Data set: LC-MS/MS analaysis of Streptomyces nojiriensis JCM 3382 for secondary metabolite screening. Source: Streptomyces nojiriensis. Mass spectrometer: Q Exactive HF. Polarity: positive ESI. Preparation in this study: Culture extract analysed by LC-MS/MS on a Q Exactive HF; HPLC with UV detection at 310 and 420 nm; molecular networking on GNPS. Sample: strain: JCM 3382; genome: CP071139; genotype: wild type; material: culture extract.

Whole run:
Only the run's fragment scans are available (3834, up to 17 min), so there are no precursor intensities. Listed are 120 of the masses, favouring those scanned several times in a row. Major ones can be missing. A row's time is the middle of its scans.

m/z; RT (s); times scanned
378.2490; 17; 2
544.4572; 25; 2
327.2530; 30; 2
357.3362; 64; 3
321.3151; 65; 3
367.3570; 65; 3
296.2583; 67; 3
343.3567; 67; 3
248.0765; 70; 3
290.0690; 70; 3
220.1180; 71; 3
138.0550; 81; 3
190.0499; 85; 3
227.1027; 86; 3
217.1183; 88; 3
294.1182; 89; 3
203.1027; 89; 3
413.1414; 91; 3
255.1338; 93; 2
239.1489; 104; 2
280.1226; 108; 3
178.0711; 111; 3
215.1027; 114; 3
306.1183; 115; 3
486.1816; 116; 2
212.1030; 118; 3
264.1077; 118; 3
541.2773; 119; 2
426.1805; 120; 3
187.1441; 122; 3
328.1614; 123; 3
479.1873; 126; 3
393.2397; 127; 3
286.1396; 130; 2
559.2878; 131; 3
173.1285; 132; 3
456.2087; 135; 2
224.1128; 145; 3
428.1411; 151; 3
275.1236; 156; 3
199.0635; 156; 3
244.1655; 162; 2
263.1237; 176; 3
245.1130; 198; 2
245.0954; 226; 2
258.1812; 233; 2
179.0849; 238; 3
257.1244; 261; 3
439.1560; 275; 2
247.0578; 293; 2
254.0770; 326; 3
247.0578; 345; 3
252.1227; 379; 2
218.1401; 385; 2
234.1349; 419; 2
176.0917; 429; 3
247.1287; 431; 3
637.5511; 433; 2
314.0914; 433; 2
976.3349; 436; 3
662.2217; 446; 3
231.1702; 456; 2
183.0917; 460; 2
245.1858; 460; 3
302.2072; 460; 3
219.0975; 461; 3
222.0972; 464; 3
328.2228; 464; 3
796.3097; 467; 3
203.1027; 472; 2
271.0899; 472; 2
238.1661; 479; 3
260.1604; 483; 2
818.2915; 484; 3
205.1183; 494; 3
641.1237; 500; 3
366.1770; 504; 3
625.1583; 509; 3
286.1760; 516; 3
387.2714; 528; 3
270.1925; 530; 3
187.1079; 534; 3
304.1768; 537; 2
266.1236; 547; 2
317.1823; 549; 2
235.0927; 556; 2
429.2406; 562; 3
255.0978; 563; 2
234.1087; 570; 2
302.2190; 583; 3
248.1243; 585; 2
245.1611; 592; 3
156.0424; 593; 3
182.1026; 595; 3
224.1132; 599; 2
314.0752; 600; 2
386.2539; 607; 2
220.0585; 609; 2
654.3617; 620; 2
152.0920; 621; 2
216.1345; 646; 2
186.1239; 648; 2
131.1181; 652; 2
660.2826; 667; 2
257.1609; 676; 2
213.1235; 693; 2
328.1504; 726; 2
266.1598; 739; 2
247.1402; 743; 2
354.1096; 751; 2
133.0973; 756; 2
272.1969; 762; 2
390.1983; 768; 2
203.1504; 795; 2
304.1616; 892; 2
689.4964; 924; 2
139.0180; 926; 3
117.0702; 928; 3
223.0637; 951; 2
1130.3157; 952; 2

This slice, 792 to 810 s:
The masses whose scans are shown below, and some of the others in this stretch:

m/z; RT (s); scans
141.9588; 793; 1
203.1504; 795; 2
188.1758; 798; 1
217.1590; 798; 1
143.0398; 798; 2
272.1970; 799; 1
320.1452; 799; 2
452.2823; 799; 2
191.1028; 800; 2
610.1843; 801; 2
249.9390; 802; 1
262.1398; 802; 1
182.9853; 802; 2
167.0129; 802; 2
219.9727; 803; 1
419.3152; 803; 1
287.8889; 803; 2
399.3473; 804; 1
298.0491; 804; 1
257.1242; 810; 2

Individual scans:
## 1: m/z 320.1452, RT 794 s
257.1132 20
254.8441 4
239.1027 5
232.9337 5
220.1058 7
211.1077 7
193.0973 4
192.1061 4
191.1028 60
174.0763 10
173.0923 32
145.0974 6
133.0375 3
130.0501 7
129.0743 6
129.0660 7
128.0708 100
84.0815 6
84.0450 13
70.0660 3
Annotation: Tentatively gamma-glutamyl-meso-diaminopimelic acid, NC(CCCC(NC(=O)CCC(N)C(=O)O)C(=O)O)C(=O)O or a related isomer (C12H21N3O7, [M+H]+). Likely class: Carboxylic acids and derivatives.
Ranked candidates for C12H21N3O7 [M+H]+:
  gamma-glutamyl-meso-diaminopimelic acid, NC(CCCC(NC(=O)CCC(N)C(=O)O)C(=O)O)C(=O)O 0.30
  other 0.70
Peaks:
  m/z 84.0450 C4H6NO+
  m/z 84.0815 C5H10N+
  m/z 128.0708 C6H10NO2+
  m/z 129.0660 C5H9N2O2+
  m/z 130.0501 C5H8NO3+
  m/z 145.0974 C6H13N2O2+
  m/z 173.0923 C7H13N2O3+
  m/z 174.0763 C7H12NO4+
  m/z 191.1028 C7H15N2O4+
  m/z 193.0973 C10H13N2O2+
  m/z 211.1077 C10H15N2O3+
  m/z 239.1027 C11H15N2O4+
  m/z 257.1132 C11H17N2O5+

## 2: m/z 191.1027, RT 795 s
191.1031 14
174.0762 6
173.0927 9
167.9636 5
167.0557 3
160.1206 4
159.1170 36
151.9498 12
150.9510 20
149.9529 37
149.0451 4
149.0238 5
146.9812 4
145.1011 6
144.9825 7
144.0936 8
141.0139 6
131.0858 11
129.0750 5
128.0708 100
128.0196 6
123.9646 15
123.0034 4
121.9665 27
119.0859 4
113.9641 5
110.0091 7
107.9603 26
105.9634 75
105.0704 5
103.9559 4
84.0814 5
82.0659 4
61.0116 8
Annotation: Composition C7H15N2O4+; not identified further. Possibly formed in the source. Much of the strong signal is not assigned to this ion.

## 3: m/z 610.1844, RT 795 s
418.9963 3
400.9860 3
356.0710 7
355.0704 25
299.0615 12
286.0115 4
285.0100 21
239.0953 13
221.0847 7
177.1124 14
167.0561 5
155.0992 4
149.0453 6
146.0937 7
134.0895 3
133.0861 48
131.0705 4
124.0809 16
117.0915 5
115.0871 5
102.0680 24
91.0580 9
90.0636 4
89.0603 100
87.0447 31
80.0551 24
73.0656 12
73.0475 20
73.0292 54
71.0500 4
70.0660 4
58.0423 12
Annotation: Small ions: 149.0453 C5H9O5+, 133.0861 C6H13O3+, 115.0871 C5H11N2O+, 89.0603 C4H9O2+, 87.0447 C4H7O2+. Commonly read as 133.0861 (polyethylene glycol unit), 89.0603 (polyethylene glycol unit), though other structures fit. No confident formula. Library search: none.

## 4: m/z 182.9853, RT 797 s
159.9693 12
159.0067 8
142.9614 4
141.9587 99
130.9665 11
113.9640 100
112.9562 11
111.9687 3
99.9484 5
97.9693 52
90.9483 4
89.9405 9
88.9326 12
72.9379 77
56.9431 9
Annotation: Likely inorganic or metal-containing ion.

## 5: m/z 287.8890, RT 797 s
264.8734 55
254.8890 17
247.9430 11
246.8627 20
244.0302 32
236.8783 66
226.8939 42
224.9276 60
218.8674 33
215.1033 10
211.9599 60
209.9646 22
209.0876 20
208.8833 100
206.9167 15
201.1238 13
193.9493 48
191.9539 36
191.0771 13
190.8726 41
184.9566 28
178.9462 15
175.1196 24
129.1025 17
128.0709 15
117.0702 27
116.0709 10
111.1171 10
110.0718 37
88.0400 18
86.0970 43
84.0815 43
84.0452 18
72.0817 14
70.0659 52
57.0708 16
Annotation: Small ions: 86.0970 C5H12N+. Commonly read as 86.0970 (leucine or isoleucine immonium), though other structures fit. No confident formula. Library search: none.

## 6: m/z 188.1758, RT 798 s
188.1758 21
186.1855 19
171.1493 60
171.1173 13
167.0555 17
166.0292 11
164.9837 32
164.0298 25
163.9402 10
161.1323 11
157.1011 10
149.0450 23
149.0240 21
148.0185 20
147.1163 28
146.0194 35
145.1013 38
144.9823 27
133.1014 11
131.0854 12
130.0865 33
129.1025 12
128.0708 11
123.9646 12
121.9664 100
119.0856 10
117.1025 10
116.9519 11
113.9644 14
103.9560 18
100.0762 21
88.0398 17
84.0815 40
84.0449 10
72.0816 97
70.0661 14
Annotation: C9H22N3O+; most likely C9H21N3O as [M+H]+. No structure assigned. Much of the strong signal is not assigned to this ion.

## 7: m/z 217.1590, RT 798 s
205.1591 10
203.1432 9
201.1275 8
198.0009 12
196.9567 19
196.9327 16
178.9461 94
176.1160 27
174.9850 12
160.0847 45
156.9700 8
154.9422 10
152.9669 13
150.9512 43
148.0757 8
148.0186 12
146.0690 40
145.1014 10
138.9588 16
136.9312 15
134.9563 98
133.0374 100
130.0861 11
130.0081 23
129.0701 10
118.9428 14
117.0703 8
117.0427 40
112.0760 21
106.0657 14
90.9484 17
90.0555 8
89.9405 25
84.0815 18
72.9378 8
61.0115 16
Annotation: Small ions: 145.1014 C11H13+, 129.0701 C10H9+, 117.0703 C9H9+. No confident formula. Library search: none.

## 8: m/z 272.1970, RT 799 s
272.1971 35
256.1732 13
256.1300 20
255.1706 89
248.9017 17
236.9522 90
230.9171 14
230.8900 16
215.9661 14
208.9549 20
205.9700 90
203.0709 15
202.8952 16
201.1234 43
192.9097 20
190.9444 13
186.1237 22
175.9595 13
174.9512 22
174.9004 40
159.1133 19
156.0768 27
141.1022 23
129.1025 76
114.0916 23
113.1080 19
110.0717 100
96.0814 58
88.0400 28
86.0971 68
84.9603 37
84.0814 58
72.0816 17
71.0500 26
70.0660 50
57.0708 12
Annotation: Precursor loses NH3 to 255.1706. Small ions: 159.1133 C7H15N2O2+, 156.0768 C6H10N3O2+, 141.1022 C7H13N2O+, 129.1025 C6H13N2O+, 114.0916 C6H12NO+, 113.1080 C6H13N2+, 110.0717 C5H8N3+, 96.0814 C6H10N+, 88.0400 C3H6NO2+, 86.0971 C5H12N+, 84.0814 C5H10N+. Commonly read as 110.0717 (histidine immonium), 86.0971 (leucine or isoleucine immonium), 84.0814 (lysine or pipecolate immonium), though other structures fit. No confident formula. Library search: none.

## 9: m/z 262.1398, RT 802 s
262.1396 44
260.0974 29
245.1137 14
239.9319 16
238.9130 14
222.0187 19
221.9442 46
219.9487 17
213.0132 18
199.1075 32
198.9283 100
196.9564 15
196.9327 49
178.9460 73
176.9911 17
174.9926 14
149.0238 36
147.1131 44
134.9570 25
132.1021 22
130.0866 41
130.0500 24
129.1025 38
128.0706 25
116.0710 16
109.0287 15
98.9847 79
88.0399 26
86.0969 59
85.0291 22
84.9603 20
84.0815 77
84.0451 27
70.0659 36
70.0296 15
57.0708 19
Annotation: Composition C10H20N3O5+; not identified further.

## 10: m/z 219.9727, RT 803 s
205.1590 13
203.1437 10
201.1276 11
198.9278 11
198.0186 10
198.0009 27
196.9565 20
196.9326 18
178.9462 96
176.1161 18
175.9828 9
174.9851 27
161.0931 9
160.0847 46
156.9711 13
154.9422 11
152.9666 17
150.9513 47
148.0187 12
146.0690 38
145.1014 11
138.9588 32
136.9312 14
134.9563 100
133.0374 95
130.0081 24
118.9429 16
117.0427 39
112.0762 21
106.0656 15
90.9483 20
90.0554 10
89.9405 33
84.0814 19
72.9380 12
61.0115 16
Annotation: Probably not a sample metabolite as such: iron adduct ion, FeC5H10NO3S+.

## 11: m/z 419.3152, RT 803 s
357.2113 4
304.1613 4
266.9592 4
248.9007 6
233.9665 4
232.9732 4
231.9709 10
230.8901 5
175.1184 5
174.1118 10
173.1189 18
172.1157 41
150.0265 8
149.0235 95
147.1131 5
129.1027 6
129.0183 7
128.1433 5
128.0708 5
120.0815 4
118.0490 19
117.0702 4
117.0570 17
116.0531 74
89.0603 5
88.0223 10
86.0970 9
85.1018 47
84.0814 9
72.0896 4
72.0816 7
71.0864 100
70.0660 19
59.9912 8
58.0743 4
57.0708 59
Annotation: Small ions: 129.1027 C6H13N2O+, 129.0183 C5H5O4+, 128.1433 C8H18N+, 128.0708 C6H10NO2+, 89.0603 C4H9O2+, 86.0970 C5H12N+, 85.1018 C6H13+, 84.0814 C5H10N+. No confident formula. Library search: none.

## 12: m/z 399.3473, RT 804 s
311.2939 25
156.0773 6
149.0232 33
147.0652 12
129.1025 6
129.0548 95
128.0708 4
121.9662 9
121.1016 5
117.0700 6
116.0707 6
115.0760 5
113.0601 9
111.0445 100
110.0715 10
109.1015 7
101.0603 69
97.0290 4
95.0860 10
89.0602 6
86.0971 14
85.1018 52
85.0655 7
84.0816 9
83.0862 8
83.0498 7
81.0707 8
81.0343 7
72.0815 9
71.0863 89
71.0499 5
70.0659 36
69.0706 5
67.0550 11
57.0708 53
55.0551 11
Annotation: Small ions: 156.0773 C6H10N3O2+, 147.0652 C6H11O4+, 129.1025 C6H13N2O+, 129.0548 C6H9O3+, 121.1016 C9H13+, 117.0700 C9H9+, 116.0707 C5H10NO2+, 113.0601 C6H9O2+, 111.0445 C6H7O2+, 110.0715 C5H8N3+, 109.1015 C8H13+, 101.0603 C5H9O2+, 95.0860 C7H11+, 89.0602 C4H9O2+, 86.0971 C5H12N+, 85.1018 C6H13+, 83.0862 C6H11+, 83.0498 C5H7O+. No confident formula. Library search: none.

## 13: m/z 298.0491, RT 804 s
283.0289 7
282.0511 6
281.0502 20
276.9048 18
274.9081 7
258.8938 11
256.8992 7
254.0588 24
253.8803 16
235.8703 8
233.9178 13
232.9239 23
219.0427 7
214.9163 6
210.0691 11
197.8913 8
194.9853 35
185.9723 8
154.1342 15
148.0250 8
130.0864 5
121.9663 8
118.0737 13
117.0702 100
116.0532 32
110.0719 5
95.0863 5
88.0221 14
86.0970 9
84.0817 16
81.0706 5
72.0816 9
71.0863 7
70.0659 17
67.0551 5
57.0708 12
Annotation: Precursor loses CO2 to 254.0588. Small ions: 117.0702 C9H9+, 110.0719 C5H8N3+, 95.0863 C7H11+, 86.0970 C5H12N+, 81.0706 C6H9+. No confident formula. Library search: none.

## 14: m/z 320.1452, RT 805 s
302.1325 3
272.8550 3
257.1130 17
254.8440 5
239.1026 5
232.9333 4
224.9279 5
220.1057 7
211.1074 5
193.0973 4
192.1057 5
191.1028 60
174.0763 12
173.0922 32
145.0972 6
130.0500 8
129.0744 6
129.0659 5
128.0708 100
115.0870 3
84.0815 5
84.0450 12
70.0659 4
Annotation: Tentatively gamma-glutamyl-meso-diaminopimelic acid, NC(CCCC(NC(=O)CCC(N)C(=O)O)C(=O)O)C(=O)O or a related isomer (C12H21N3O7, [M+H]+). Likely class: Carboxylic acids and derivatives.
Ranked candidates for C12H21N3O7 [M+H]+:
  gamma-glutamyl-meso-diaminopimelic acid, NC(CCCC(NC(=O)CCC(N)C(=O)O)C(=O)O)C(=O)O 0.30
  other 0.70
Peaks:
  m/z 84.0450 C4H6NO+
  m/z 84.0815 C5H10N+
  m/z 128.0708 C6H10NO2+
  m/z 129.0659 C5H9N2O2+
  m/z 130.0500 C5H8NO3+
  m/z 145.0972 C6H13N2O2+
  m/z 173.0922 C7H13N2O3+
  m/z 174.0763 C7H12NO4+
  m/z 191.1028 C7H15N2O4+
  m/z 211.1074 C10H15N2O3+
  m/z 239.1026 C11H15N2O4+
  m/z 257.1130 C11H17N2O5+

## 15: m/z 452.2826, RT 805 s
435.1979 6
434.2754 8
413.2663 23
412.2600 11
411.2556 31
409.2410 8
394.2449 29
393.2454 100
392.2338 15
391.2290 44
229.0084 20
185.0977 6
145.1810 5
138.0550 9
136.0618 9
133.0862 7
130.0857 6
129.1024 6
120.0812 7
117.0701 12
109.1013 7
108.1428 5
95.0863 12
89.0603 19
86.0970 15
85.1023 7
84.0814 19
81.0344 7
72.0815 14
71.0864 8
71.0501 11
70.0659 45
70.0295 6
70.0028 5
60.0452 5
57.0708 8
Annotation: Small ions: 138.0550 C7H8NO2+, 136.0618 C5H6N5+, 133.0862 C6H13O3+, 129.1024 C6H13N2O+, 120.0812 C8H10N+, 117.0701 C9H9+, 109.1013 C8H13+, 89.0603 C4H9O2+, 86.0970 C5H12N+, 84.0814 C5H10N+. Commonly read as 89.0603 (polyethylene glycol unit), 86.0970 (leucine or isoleucine immonium), 84.0814 (lysine or pipecolate immonium), though other structures fit. No confident formula. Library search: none.

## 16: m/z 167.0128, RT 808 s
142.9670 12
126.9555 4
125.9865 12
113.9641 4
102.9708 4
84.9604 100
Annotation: Likely inorganic or metal-containing ion.

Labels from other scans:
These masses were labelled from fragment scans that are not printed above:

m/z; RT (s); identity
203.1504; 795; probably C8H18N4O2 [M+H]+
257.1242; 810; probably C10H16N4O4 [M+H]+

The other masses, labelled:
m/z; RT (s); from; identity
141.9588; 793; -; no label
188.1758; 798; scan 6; probably C9H21N3O [M+H]+ (the spectrum may be mixed)
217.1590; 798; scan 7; no label
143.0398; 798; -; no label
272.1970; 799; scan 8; no label
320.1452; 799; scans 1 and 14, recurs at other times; tentatively gamma-glutamyl-meso-diaminopimelic acid or an isomer, C12H21N3O7 [M+H]+ (perhaps background, or a peak's tail)
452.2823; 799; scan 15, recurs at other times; no label (perhaps background, or a peak's tail)
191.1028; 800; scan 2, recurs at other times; probably C7H15N2O4+ (the spectrum may be mixed) (perhaps background, or a peak's tail)
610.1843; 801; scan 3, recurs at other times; no label (perhaps background, or a peak's tail)
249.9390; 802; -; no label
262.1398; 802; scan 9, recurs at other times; probably C10H20N3O5+ (perhaps background, or a peak's tail)
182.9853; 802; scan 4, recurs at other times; probably an inorganic or metal-containing ion (perhaps background, or a peak's tail)
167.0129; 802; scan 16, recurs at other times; probably an inorganic or metal-containing ion (perhaps background, or a peak's tail)
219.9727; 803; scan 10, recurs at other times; probably an iron adduct ion (perhaps background, or a peak's tail)
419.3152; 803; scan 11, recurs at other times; no label (perhaps background, or a peak's tail)
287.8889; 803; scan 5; no label
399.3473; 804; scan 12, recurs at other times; no label (perhaps background, or a peak's tail)
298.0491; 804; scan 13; no label